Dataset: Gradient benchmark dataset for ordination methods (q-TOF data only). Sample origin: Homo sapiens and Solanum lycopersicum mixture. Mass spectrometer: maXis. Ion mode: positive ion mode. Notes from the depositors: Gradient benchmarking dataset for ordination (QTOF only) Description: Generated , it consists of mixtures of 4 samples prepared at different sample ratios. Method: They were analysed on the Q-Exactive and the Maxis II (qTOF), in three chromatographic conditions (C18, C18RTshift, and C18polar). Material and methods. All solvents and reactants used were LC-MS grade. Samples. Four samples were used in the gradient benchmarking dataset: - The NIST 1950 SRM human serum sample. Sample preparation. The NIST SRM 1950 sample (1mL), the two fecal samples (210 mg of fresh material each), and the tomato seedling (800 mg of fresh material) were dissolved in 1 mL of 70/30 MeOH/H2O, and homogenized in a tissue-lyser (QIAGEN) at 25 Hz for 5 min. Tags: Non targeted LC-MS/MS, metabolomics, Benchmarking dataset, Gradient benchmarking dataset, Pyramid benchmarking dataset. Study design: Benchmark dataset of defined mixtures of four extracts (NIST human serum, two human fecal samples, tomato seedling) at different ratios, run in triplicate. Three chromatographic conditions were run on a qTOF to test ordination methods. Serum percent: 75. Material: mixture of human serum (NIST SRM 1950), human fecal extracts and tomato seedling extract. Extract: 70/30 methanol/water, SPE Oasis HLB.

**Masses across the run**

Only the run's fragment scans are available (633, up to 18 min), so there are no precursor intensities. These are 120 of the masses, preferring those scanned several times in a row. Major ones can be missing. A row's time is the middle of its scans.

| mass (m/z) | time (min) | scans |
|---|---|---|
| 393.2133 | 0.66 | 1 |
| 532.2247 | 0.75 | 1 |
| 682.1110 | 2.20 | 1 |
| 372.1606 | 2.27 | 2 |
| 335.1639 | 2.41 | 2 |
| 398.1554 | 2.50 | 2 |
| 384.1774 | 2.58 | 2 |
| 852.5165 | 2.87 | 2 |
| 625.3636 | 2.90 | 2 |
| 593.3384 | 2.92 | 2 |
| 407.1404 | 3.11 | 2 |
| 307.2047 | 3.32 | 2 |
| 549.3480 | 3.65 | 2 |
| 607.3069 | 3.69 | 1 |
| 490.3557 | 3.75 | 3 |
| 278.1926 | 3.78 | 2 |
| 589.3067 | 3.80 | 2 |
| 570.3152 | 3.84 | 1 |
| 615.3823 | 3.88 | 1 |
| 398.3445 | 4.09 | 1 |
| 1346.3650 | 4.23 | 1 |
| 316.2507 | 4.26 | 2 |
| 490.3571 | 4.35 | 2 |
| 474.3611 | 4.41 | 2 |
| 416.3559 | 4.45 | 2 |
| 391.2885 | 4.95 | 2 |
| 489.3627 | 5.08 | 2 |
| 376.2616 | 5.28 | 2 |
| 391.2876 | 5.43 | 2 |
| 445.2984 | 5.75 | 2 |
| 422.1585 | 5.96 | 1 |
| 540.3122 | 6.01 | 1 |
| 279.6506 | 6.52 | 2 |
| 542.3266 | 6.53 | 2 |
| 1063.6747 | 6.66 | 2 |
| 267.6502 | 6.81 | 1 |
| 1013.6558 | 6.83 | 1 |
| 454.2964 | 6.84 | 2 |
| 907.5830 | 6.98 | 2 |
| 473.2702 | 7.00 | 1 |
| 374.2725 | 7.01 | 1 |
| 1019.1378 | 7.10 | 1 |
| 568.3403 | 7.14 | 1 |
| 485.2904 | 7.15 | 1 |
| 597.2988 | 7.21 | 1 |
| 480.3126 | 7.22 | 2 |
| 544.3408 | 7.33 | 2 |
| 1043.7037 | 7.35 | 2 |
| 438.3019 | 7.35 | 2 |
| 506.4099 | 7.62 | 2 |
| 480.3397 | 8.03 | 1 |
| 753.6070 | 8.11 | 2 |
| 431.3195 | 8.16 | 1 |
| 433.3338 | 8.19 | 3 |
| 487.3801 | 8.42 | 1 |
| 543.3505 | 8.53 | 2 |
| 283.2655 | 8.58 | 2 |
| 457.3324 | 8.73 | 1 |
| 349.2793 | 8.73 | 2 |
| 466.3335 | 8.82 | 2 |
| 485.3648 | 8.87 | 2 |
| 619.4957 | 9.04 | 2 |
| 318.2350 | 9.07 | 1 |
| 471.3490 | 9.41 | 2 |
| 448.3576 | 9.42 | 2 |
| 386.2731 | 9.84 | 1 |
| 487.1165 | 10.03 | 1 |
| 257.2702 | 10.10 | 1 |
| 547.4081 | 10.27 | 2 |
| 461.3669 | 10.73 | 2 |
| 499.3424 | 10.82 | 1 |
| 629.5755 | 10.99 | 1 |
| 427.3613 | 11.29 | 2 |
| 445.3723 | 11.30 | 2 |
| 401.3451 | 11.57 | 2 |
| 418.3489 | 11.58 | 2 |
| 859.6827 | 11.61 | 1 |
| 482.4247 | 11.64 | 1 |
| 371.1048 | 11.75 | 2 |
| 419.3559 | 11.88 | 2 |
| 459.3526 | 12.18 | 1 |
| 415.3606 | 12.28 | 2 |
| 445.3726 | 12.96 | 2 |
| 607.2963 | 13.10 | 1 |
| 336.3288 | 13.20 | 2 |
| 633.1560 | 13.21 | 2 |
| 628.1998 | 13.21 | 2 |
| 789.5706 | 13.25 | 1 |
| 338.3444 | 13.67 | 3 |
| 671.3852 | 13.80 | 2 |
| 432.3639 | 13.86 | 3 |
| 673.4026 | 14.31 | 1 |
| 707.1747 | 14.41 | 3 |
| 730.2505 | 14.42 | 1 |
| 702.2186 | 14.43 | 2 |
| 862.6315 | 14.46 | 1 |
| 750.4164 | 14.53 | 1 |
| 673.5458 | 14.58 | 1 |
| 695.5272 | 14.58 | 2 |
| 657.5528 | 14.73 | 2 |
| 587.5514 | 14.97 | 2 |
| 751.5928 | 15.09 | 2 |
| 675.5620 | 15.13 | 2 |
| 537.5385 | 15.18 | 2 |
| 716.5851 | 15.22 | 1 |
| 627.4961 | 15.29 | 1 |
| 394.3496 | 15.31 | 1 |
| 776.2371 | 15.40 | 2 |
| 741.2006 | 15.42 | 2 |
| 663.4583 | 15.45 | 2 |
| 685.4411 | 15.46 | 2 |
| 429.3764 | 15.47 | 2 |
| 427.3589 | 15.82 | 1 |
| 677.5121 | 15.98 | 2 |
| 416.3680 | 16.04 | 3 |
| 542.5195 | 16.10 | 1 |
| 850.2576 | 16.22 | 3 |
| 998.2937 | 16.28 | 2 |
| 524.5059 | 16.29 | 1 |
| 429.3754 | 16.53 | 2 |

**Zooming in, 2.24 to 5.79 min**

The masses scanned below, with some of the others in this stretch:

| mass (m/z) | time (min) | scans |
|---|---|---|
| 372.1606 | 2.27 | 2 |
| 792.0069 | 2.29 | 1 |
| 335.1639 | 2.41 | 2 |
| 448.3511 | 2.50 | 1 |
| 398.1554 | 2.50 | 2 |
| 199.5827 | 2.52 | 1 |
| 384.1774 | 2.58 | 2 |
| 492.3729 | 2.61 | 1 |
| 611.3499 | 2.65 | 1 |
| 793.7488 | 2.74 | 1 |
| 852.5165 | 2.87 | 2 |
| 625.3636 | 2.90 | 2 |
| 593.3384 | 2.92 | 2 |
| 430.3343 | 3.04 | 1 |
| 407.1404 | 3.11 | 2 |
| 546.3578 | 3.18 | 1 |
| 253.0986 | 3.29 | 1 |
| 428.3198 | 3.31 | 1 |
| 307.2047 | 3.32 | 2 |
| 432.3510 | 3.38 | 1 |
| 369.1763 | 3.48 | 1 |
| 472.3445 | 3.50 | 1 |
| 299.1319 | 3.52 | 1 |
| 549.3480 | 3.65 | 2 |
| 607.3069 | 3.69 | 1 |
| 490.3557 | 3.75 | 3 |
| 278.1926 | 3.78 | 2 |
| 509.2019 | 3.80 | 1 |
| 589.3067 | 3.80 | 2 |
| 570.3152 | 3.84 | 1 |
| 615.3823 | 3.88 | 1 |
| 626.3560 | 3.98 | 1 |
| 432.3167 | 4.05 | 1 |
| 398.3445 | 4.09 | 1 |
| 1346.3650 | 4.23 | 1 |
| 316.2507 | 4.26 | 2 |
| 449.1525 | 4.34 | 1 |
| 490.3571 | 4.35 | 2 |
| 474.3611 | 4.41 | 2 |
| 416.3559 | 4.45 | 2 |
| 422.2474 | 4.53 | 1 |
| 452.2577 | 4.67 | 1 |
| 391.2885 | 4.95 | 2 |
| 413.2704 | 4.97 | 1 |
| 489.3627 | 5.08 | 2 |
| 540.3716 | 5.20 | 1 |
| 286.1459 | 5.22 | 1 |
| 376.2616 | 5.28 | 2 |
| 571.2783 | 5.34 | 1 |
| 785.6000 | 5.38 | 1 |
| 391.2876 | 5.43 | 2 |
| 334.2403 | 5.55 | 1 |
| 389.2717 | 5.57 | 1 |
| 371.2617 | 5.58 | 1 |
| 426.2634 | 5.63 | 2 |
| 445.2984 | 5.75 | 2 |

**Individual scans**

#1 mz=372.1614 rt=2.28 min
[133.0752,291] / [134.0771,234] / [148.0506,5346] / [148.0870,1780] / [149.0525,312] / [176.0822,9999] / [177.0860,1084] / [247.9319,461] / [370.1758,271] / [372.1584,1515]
Level 2: Trazodone | C19H22ClN5O | [M+H]+ | O=c1n(CCCN2CCN(c3cccc(Cl)c3)CC2)nc2ccccn12.
Fragment ions:
- m/z 372.1584 precursor
- m/z 176.0822 C9H10N3O+
- m/z 148.0870 C8H10N3+
- m/z 148.0506 C7H6N3O+

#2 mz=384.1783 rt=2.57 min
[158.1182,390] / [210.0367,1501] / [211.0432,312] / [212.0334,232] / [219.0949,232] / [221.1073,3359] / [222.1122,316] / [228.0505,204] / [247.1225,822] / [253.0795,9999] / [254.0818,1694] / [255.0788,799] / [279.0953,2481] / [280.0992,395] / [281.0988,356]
Quetiapine, OCCOCCN1CCN(C2=Nc3ccccc3Sc3ccccc32)CC1; C21H25N3O2S, [M+H]+. No standard was run. (p = 0.91).
Fragment ions:
- m/z 279.0953 C17H15N2S+
- m/z 253.0795 C15H13N2S+
- m/z 247.1225 C17H15N2+
- m/z 221.1073 C15H13N2+
Ranked candidates for C21H25N3O2S [M+H]+:
- 0.91 Quetiapine, OCCOCCN1CCN(C2=Nc3ccccc3Sc3ccccc32)CC1
- 0.09 none of these

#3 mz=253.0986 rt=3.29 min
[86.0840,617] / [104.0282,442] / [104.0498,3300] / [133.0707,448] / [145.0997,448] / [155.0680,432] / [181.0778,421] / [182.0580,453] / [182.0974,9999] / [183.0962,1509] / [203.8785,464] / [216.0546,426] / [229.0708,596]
Tentative formulas, best first: C15H13N2O2+ 0.73. The first would be C15H12N2O2 as [M+H]+. Assuming C15H13N2O2+: fragment formulas: 182.0974 C13H12N+, 104.0498 C7H6N+.

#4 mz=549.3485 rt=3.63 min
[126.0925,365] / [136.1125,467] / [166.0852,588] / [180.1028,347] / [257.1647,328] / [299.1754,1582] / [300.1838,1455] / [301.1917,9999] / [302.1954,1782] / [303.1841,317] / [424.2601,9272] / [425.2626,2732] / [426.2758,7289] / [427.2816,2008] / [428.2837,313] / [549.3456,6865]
Ion C32H45N4O4+, likely [M+H]+ of C32H44N4O4; structure open. (p = 0.96). Class: Tetrapyrroles and derivatives.
Fragment ions:
- m/z 549.3456 precursor
- m/z 426.2758 C25H36N3O3+
- m/z 424.2601 C25H34N3O3+
- m/z 301.1917 C18H25N2O2+
- m/z 300.1838 C18H24N2O2+•
- m/z 299.1754 C18H23N2O2+
- m/z 136.1125 C9H14N+

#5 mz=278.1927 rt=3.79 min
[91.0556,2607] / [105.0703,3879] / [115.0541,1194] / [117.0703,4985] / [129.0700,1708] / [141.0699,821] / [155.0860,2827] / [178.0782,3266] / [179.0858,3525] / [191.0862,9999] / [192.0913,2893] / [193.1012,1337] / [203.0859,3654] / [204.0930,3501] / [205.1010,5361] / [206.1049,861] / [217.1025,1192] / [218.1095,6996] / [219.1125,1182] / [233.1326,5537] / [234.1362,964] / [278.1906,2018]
Ion formula C20H24N+; adduct and structure open. (p = 1.00).
Fragment ions:
- m/z 278.1906 precursor
- m/z 233.1326 C18H17+ (loss of C2H7N)
- m/z 218.1095 C17H14+•
- m/z 205.1010 C16H13+ (loss of C4H11N)
- m/z 204.0930 C16H12+•
- m/z 193.1012 C15H13+ (loss of C5H11N)
- m/z 191.0862 C15H11+ (loss of C5H13N)
- m/z 179.0858 C14H11+ (loss of C6H13N)
- m/z 178.0782 C14H10+•
- m/z 155.0860 C12H11+
- m/z 141.0699 C11H9+
- m/z 129.0700 C10H9+
- m/z 117.0703 C9H9+
- m/z 115.0541 C9H7+
- m/z 105.0703 C8H9+

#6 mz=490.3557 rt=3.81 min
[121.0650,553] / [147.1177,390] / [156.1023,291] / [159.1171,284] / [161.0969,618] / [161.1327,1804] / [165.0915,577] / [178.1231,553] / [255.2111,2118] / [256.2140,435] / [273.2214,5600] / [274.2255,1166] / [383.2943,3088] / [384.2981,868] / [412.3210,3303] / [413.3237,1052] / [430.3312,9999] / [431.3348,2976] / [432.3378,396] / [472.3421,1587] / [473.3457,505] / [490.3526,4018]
Ion formula C29H48NO5+; adduct and structure open. (p = 1.00).
Fragment ions:
- m/z 490.3526 precursor
- m/z 472.3421 C29H46NO4+ (loss of H2O)
- m/z 430.3312 C27H44NO3+ (loss of C2H4O2)
- m/z 412.3210 C27H42NO2+ (loss of C2H6O3)
- m/z 383.2943 C26H39O2+
- m/z 273.2214 C19H29O+
- m/z 255.2111 C19H27+
- m/z 178.1231 C11H16NO+
- m/z 165.0915 C10H13O2+
- m/z 161.1327 C12H17+
- m/z 161.0969 C11H13O+
- m/z 121.0650 C8H9O+

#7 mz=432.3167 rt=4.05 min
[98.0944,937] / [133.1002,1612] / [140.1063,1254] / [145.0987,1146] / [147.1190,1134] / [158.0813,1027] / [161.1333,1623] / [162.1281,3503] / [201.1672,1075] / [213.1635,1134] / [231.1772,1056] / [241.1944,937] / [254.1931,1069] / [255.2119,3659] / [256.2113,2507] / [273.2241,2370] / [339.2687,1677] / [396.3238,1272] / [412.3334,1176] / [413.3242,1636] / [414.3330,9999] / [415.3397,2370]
Low-mass fragments fit 162.1281 C11H16N+, 161.1333 C12H17+, 158.0813 C7H12NO3+.

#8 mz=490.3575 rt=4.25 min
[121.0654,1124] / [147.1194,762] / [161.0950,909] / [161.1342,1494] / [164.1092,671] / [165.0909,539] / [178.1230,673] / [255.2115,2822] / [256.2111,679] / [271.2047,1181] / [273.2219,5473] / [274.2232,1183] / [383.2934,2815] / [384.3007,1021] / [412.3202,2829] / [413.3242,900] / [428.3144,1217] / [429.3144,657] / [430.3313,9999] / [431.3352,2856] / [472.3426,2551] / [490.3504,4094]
Ion C29H48NO5+, likely [M+H]+ of C29H47NO5; structure open. A better scan would help confirm this. (p = 0.89).
Fragment ions:
- m/z 490.3504 precursor
- m/z 472.3426 C29H46NO4+ (loss of H2O)
- m/z 430.3313 C27H44NO3+ (loss of C2H4O2)
- m/z 273.2219 C19H29O+
- m/z 255.2115 C19H27+
- m/z 178.1230 C11H16NO+
- m/z 165.0909 C10H13O2+
- m/z 121.0654 C8H9O+

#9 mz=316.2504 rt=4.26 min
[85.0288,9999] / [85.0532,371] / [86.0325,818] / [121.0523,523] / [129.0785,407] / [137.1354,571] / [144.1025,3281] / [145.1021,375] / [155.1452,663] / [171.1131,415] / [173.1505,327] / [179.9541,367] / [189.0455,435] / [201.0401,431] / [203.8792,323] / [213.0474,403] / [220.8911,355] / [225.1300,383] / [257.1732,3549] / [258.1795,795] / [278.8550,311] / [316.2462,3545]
Ion formula C17H34NO4+; adduct and structure open. A better scan would help confirm this. (p = 0.98).
Fragment ions:
- m/z 316.2462 precursor
- m/z 144.1025 C7H14NO2+
- m/z 85.0288 C4H5O2+

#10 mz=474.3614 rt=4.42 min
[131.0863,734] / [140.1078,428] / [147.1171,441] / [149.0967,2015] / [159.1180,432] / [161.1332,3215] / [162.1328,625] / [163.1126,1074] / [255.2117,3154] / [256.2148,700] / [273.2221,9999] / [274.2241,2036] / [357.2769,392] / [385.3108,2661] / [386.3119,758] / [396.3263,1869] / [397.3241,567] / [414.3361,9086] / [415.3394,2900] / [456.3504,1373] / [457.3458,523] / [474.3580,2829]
Ion formula C29H48NO4+; adduct and structure open. (p = 0.99). Class: Steroids and steroid derivatives.
Fragment ions:
- m/z 474.3580 precursor
- m/z 456.3504 C29H46NO3+ (loss of H2O)
- m/z 414.3361 C27H44NO2+ (loss of C2H4O2)
- m/z 396.3263 C27H42NO+ (loss of C2H6O3)
- m/z 385.3108 C26H41O2+ (loss of C3H7NO2)
- m/z 273.2221 C19H29O+
- m/z 255.2117 C19H27+
- m/z 163.1126 C11H15O+
- m/z 161.1332 C12H17+
- m/z 159.1180 C12H15+
- m/z 149.0967 C10H13O+
- m/z 147.1171 C11H15+
- m/z 140.1078 C8H14NO+
- m/z 131.0863 C10H11+

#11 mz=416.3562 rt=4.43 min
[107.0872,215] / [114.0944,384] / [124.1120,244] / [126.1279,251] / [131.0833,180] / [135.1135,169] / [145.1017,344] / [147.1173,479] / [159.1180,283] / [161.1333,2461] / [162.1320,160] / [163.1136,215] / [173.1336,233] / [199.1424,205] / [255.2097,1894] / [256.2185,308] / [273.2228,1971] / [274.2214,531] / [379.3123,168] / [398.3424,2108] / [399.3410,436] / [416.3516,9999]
Tomatidine, CC1CCC2(NC1)OC1CC3C4CCC5CC(O)CCC5(C)C4CCC3(C)C1C2C or a close isomer (C27H45NO2, [M+H]+). (p = 0.96). Class: Steroids and steroid derivatives.
Fragment ions:
- m/z 416.3516 precursor
- m/z 398.3424 C27H44NO+ (loss of H2O)
- m/z 273.2228 C19H29O+
- m/z 256.2185 C19H28+•
- m/z 173.1336 C13H17+
- m/z 161.1333 C12H17+
- m/z 159.1180 C12H15+
- m/z 147.1173 C11H15+
- m/z 145.1017 C11H13+
- m/z 126.1279 C8H16N+
- m/z 124.1120 C8H14N+
Ranked candidates for C27H45NO2 [M+H]+:
- 0.46 Tomatidine, CC1CCC2(NC1)OC1CC3C4CCC5CC(O)CCC5(C)C4CCC3(C)C1C2C
- 0.54 none of these

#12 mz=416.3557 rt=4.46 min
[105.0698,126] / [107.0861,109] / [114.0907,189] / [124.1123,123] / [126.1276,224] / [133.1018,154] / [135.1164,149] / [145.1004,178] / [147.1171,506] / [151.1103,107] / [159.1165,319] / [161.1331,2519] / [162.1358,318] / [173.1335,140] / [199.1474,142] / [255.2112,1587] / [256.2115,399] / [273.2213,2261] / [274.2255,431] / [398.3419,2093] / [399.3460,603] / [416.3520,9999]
Tentative: Tomatidine (C27H45NO2, [M+H]+), CC1CCC2(NC1)OC1CC3C4CCC5CC(O)CCC5(C)C4CCC3(C)C1C2C, or a close isomer.
Fragment ions:
- m/z 416.3520 precursor
- m/z 398.3419 C27H44NO+ (loss of H2O)
- m/z 273.2213 C19H29O+
- m/z 255.2112 C19H27+
- m/z 161.1331 C12H17+
- m/z 159.1165 C12H15+
- m/z 147.1171 C11H15+
- m/z 135.1164 C10H15+
- m/z 126.1276 C8H16N+
- m/z 124.1123 C8H14N+
- m/z 114.0907 C6H12NO+
- m/z 107.0861 C8H11+

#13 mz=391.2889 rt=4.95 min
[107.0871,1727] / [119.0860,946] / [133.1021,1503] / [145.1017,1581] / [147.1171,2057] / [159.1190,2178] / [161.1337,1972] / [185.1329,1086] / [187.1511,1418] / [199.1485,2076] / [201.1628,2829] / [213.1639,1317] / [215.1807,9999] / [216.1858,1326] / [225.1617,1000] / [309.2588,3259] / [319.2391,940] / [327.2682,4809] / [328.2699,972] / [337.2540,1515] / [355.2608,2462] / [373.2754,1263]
Ion C24H39O4+, likely [M+H]+ of C24H38O4; structure open. (p = 0.84).
Fragment ions:
- m/z 373.2754 C24H37O3+ (loss of H2O)
- m/z 337.2540 C24H33O+ (loss of 3 H2O)
- m/z 327.2682 C23H35O+ (loss of CH2O2 + H2O)
- m/z 309.2588 C23H33+
- m/z 215.1807 C16H23+
- m/z 213.1639 C16H21+
- m/z 199.1485 C15H19+
- m/z 185.1329 C14H17+
- m/z 161.1337 C12H17+
- m/z 147.1171 C11H15+
- m/z 145.1017 C11H13+
- m/z 133.1021 C10H13+
- m/z 119.0860 C9H11+

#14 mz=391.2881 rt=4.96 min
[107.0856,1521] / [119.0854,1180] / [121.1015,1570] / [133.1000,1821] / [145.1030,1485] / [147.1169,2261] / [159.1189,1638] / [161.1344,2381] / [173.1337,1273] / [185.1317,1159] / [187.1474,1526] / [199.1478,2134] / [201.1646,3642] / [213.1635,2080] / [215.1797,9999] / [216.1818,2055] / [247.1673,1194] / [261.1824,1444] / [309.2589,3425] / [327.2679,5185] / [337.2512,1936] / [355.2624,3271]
Level 2: 12-Ketolithocholic acid | C24H38O4 | [M+H]+ | CC(CCC(=O)O)C1CCC2C3CCC4CC(O)CCC4(C)C3CC(=O)C12C A positional isomer or stereoisomer could give the same spectrum.
Fragment ions:
- m/z 327.2679 C23H35O+ (loss of CH2O2 + H2O)
- m/z 309.2589 C23H33+
- m/z 215.1797 C16H23+
- m/z 213.1635 C16H21+
- m/z 201.1646 C15H21+
- m/z 199.1478 C15H19+
- m/z 173.1337 C13H17+
- m/z 147.1169 C11H15+
- m/z 121.1015 C9H13+
- m/z 119.0854 C9H11+
- m/z 107.0856 C8H11+

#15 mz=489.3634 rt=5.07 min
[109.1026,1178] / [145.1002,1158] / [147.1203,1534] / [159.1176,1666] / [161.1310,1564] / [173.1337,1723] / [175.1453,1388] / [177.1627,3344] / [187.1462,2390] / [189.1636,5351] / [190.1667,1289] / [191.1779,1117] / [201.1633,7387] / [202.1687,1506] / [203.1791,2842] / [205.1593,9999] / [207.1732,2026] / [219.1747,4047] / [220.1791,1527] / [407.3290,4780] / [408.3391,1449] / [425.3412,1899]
euscaphic acid, CC1CCC2(C(=O)O)CCC3(C)C(=CCC4C5(C)CC(O)C(O)C(C)(C)C5CCC43C)C2C1(C)O or a close isomer (C30H48O5, [M+H]+). (p = 0.91). Class: Prenol lipids.
Fragment ions:
- m/z 425.3412 C29H45O2+ (loss of CH2O2 + H2O)
- m/z 408.3391 C29H44O+•
- m/z 219.1747 C15H23O+
- m/z 205.1593 C14H21O+
- m/z 203.1791 C15H23+
- m/z 201.1633 C15H21+
- m/z 189.1636 C14H21+
- m/z 173.1337 C13H17+
- m/z 159.1176 C12H15+
Ranked candidates for C30H48O5 [M+H]+:
- 0.24 euscaphic acid, CC1CCC2(C(=O)O)CCC3(C)C(=CCC4C5(C)CC(O)C(O)C(C)(C)C5CCC43C)C2C1(C)O
- 0.07 arjunic acid, CC1(C)CCC2(C(=O)O)CCC3(C)C(=CCC4C5(C)CC(O)C(O)C(C)(C)C5CCC43C)C2C1O
- 0.04 CC(C(=O)O)C1(O)CCC2C3=CCC4C5(C)CC(O)C(O)C(C)(C)C5CCC4(C)C3(C)CCC21C
- 0.04 CC1(C)CCC2(C(=O)O)CCC3(C)C(=CCC4C5(C)CC(O)C(O)C(C)(C)C5CCC43C)C2(O)C1
- 0.61 none of these

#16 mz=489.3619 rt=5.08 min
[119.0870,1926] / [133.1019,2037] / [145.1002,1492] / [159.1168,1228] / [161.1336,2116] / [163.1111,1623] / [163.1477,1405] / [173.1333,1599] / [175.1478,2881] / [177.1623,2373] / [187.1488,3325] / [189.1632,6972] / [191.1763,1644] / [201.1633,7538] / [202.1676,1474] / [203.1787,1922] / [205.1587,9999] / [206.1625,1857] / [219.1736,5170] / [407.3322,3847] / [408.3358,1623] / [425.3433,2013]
euscaphic acid, CC1CCC2(C(=O)O)CCC3(C)C(=CCC4C5(C)CC(O)C(O)C(C)(C)C5CCC43C)C2C1(C)O or a close isomer (C30H48O5, [M+H]+). (p = 0.90).
Fragment ions:
- m/z 425.3433 C29H45O2+ (loss of CH2O2 + H2O)
- m/z 407.3322 C29H43O+
- m/z 205.1587 C14H21O+
- m/z 201.1633 C15H21+
- m/z 187.1488 C14H19+
- m/z 175.1478 C13H19+
- m/z 173.1333 C13H17+
- m/z 163.1477 C12H19+
- m/z 161.1336 C12H17+
- m/z 159.1168 C12H15+
- m/z 133.1019 C10H13+
Ranked candidates for C30H48O5 [M+H]+:
- 0.24 euscaphic acid, CC1CCC2(C(=O)O)CCC3(C)C(=CCC4C5(C)CC(O)C(O)C(C)(C)C5CCC43C)C2C1(C)O
- 0.07 arjunic acid, CC1(C)CCC2(C(=O)O)CCC3(C)C(=CCC4C5(C)CC(O)C(O)C(C)(C)C5CCC43C)C2C1O
- 0.04 CC(C(=O)O)C1(O)CCC2C3=CCC4C5(C)CC(O)C(O)C(C)(C)C5CCC4(C)C3(C)CCC21C
- 0.04 CC1(C)CCC2(C(=O)O)CCC3(C)C(=CCC4C5(C)CC(O)C(O)C(C)(C)C5CCC43C)C2(O)C1
- 0.61 none of these

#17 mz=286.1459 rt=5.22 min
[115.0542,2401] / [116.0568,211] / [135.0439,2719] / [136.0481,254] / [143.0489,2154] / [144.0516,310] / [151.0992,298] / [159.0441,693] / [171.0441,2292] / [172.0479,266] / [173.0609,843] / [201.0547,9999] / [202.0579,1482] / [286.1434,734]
[M+H]+, C17H19NO3, O=C(C=CC=Cc1ccc2c(c1)OCO2)N1CCCCC1, Piperine [level 2] A positional isomer or stereoisomer could give the same spectrum.
Fragment ions:
- m/z 286.1434 precursor
- m/z 201.0547 C12H9O3+ (loss of C5H11N)
- m/z 173.0609 C11H9O2+
- m/z 171.0441 C11H7O2+
- m/z 159.0441 C10H7O2+
- m/z 143.0489 C10H7O+
- m/z 135.0439 C8H7O2+
- m/z 115.0542 C9H7+

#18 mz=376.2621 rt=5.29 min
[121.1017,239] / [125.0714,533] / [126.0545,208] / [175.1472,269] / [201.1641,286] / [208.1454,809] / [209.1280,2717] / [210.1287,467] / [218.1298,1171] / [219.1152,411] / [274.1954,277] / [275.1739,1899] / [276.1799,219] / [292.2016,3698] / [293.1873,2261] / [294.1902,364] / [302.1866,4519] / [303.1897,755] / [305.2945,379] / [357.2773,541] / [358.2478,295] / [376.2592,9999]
[M+H]+ of C21H33N3O3; a weak lead is CC(C)(C)C(=O)Nc1cc(NC(=O)C(C)(C)C)cc(NC(=O)C(C)(C)C)c1 or something close to it. (p = 0.52). Class: Benzene and substituted derivatives.
Fragment ions:
- m/z 376.2592 precursor
- m/z 302.1866 C17H24N3O2+ (loss of C4H10O)
- m/z 293.1873 C16H25N2O3+ (loss of C5H9N)
- m/z 292.2016 C16H26N3O2+ (loss of C5H8O)
- m/z 218.1298 C12H16N3O+
- m/z 209.1280 C11H17N2O2+
- m/z 208.1454 C11H18N3O+
- m/z 201.1641 C15H21+
- m/z 126.0545 C6H8NO2+
- m/z 125.0714 C6H9N2O+
- m/z 121.1017 C9H13+
Ranked candidates for C21H33N3O3 [M+H]+:
- 0.40 CC(C)(C)C(=O)Nc1cc(NC(=O)C(C)(C)C)cc(NC(=O)C(C)(C)C)c1
- 0.60 none of these

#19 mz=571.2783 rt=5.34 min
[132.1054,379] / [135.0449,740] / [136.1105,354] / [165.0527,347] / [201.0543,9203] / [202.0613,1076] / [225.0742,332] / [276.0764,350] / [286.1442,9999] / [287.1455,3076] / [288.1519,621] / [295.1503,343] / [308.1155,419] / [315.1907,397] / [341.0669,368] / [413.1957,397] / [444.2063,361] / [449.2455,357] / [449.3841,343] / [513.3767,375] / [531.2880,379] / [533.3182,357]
The ion at 286.1442 would be the monomer if this is a proton-bound dimer. Tentative formulas, best first: C25H45N2NaO9P+ 0.08.

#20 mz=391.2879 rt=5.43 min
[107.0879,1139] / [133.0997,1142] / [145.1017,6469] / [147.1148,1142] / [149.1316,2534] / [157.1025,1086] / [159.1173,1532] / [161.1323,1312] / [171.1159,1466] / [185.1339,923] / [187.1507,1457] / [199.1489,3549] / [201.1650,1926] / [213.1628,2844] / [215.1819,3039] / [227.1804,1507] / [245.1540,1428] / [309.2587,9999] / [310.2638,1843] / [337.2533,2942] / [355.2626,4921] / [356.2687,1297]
Neutral formula C24H38O4 ([M+H]+); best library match 12-Ketolithocholic acid, SMILES CC(CCC(=O)O)C1CCC2C3CCC4CC(O)CCC4(C)C3CC(=O)C12C.
Fragment ions:
- m/z 355.2626 C24H35O2+ (loss of 2 H2O)
- m/z 337.2533 C24H33O+ (loss of 3 H2O)
- m/z 309.2587 C23H33+
- m/z 245.1540 C16H21O2+
- m/z 227.1804 C17H23+
- m/z 201.1650 C15H21+
- m/z 199.1489 C15H19+
- m/z 185.1339 C14H17+
- m/z 161.1323 C12H17+
- m/z 159.1173 C12H15+
- m/z 157.1025 C12H13+
- m/z 145.1017 C11H13+

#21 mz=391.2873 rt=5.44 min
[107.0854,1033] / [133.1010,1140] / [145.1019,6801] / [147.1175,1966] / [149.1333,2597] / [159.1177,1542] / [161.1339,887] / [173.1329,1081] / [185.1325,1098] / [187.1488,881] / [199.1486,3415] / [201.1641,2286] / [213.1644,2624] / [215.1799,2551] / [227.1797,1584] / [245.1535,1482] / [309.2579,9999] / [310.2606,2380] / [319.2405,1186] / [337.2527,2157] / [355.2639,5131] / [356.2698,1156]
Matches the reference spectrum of 12-Ketolithocholic acid. Formula C24H38O4, ion [M+H]+, structure CC12CCC(O)CC1CCC1C2CC(=O)C2(C)C(C(C)CCC(=O)O)CCC12.
Fragment ions:
- m/z 355.2639 C24H35O2+ (loss of 2 H2O)
- m/z 337.2527 C24H33O+ (loss of 3 H2O)
- m/z 309.2579 C23H33+
- m/z 245.1535 C16H21O2+
- m/z 227.1797 C17H23+
- m/z 215.1799 C16H23+
- m/z 213.1644 C16H21+
- m/z 201.1641 C15H21+
- m/z 199.1486 C15H19+
- m/z 187.1488 C14H19+
- m/z 185.1325 C14H17+
- m/z 173.1329 C13H17+
- m/z 159.1177 C12H15+
- m/z 149.1333 C11H17+
- m/z 147.1175 C11H15+
- m/z 145.1019 C11H13+
- m/z 133.1010 C10H13+
- m/z 107.0854 C8H11+

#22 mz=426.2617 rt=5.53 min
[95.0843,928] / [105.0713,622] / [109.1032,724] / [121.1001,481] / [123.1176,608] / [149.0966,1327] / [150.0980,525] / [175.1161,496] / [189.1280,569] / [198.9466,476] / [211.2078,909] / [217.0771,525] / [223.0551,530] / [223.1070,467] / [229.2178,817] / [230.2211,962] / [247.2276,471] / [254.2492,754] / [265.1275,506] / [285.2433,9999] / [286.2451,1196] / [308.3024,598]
Low-mass fragments fit 149.0966 C10H13O+, 123.1176 C9H15+.

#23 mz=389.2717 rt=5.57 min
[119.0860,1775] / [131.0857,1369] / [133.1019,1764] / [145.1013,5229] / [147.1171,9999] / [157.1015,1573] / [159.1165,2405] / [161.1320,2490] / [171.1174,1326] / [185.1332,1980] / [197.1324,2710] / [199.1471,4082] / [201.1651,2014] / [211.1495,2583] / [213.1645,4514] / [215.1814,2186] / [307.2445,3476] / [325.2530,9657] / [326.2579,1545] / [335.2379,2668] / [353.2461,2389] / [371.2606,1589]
Ion formula C24H37O4+; adduct and structure open. (p = 1.00). Class: Steroids and steroid derivatives.
Fragment ions:
- m/z 371.2606 C24H35O3+ (loss of H2O)
- m/z 335.2379 C24H31O+ (loss of 3 H2O)
- m/z 325.2530 C23H33O+ (loss of CH2O2 + H2O)
- m/z 213.1645 C16H21+
- m/z 211.1495 C16H19+
- m/z 201.1651 C15H21+
- m/z 197.1324 C15H17+
- m/z 185.1332 C14H17+
- m/z 171.1174 C13H15+
- m/z 161.1320 C12H17+
- m/z 159.1165 C12H15+
- m/z 157.1015 C12H13+
- m/z 147.1171 C11H15+
- m/z 145.1013 C11H13+
- m/z 133.1019 C10H13+
- m/z 131.0857 C10H11+
- m/z 119.0860 C9H11+

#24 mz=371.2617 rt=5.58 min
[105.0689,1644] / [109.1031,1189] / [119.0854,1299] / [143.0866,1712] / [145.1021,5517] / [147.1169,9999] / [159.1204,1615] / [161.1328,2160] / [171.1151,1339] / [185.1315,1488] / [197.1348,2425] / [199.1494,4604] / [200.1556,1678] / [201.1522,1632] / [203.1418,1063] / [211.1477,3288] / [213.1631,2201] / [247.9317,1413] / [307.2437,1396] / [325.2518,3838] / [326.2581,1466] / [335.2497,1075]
Ion formula C24H35O3+; adduct and structure open. (p = 1.00).
Fragment ions:
- m/z 307.2437 C23H31+ (loss of CH2O2 + H2O)
- m/z 211.1477 C16H19+
- m/z 199.1494 C15H19+
- m/z 161.1328 C12H17+
- m/z 147.1169 C11H15+
- m/z 145.1021 C11H13+
- m/z 143.0866 C11H11+
- m/z 119.0854 C9H11+
Ranked candidates for C24H34O3 [M+H]+:
- 0.10 CC(CCC(=O)O)C1CCC2C3C=CC4C=CCCC4(C)C3CC(=O)C12C (in silico)
- 0.04 3-Oxo-5beta-chola-8(14),11-dien-24-oic Acid, CC(CCC(=O)O)C1CCC2=C3CCC4CC(=O)CCC4(C)C3C=CC21C
- 0.86 none of these

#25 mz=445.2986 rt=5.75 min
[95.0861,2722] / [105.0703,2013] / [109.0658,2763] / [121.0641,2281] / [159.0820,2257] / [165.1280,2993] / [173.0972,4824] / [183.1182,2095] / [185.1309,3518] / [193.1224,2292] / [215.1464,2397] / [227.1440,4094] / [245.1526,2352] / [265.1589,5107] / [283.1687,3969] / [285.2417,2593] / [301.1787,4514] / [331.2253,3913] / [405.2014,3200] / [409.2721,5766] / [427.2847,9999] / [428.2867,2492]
Ion formula C27H41O5+; adduct and structure open. A better scan would help confirm this.

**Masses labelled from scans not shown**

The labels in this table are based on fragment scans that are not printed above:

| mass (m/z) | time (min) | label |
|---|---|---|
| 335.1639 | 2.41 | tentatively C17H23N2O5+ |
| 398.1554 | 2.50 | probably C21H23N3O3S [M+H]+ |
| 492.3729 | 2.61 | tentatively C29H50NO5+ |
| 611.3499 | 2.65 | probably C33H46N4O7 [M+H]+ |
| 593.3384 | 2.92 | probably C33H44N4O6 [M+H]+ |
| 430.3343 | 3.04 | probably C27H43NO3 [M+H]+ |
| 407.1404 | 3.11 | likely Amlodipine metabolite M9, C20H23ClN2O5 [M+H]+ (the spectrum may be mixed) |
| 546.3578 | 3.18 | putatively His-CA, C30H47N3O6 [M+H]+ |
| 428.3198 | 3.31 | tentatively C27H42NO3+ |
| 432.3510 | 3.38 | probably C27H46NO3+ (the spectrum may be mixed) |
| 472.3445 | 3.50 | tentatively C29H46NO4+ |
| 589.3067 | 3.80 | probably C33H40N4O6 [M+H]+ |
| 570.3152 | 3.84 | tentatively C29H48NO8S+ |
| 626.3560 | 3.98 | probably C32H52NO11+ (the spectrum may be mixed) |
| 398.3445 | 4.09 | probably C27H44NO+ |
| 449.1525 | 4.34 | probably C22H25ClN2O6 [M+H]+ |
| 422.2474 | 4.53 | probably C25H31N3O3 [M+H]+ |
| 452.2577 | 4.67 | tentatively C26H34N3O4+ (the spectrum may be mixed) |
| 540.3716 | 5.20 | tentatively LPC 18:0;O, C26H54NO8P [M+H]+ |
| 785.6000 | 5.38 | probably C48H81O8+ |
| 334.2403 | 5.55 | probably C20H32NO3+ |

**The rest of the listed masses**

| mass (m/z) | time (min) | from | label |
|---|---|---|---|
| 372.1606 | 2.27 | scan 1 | putatively Trazodone, C19H22ClN5O [M+H]+ |
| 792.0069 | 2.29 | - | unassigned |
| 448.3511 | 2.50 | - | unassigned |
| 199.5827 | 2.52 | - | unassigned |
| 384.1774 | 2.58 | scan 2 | Quetiapine, C21H25N3O2S [M+H]+ |
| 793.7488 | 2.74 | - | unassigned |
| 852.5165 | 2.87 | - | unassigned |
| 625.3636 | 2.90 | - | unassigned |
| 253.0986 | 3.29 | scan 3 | unassigned |
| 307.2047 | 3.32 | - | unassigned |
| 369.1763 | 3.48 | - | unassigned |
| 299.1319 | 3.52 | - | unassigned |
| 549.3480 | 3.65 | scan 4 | probably C32H44N4O4 [M+H]+ |
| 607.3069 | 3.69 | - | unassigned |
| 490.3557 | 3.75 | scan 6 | C29H48NO5+ |
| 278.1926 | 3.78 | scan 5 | C20H24N+ |
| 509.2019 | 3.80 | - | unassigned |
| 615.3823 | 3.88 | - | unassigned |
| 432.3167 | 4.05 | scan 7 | unassigned |
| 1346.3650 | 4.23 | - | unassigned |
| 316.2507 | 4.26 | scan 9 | probably C17H34NO4+ |
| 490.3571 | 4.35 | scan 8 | probably C29H47NO5 [M+H]+ |
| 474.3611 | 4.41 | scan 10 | C29H48NO4+ |
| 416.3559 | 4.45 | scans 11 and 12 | Tomatidine or an isomer, C27H45NO2 [M+H]+ |
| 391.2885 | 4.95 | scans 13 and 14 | putatively 12-Ketolithocholic acid, C24H38O4 [M+H]+ |
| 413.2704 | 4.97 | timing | probably [M+Na]+ of the molecule that gives 391.2885 (putatively 12-Ketolithocholic acid) |
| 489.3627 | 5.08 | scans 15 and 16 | euscaphic acid or an isomer, C30H48O5 [M+H]+ |
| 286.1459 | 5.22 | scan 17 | putatively Piperine, C17H19NO3 [M+H]+ |
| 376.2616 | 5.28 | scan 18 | tentatively CC(C)(C)C(=O)Nc1cc(NC(=O)C(C)(C)C)cc(NC(=O)C(C)(C)C)c1 or an isomer, C21H33N3O3 [M+H]+, usually a lab contaminant |
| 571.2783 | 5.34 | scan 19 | unassigned |
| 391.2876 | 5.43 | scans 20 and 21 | putatively 12-Ketolithocholic acid, C24H38O4 [M+H]+ |
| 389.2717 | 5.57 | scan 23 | C24H37O4+ |
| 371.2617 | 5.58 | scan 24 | C24H35O3+ |
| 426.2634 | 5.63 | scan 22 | unassigned |
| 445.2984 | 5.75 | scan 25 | probably C27H41O5+ |

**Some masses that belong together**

- At 4.95 min, 2 masses probably come from one molecule, putatively 12-Ketolithocholic acid (C24H38O4): 391.2885 [M+H]+ and 413.2704 [M+Na]+.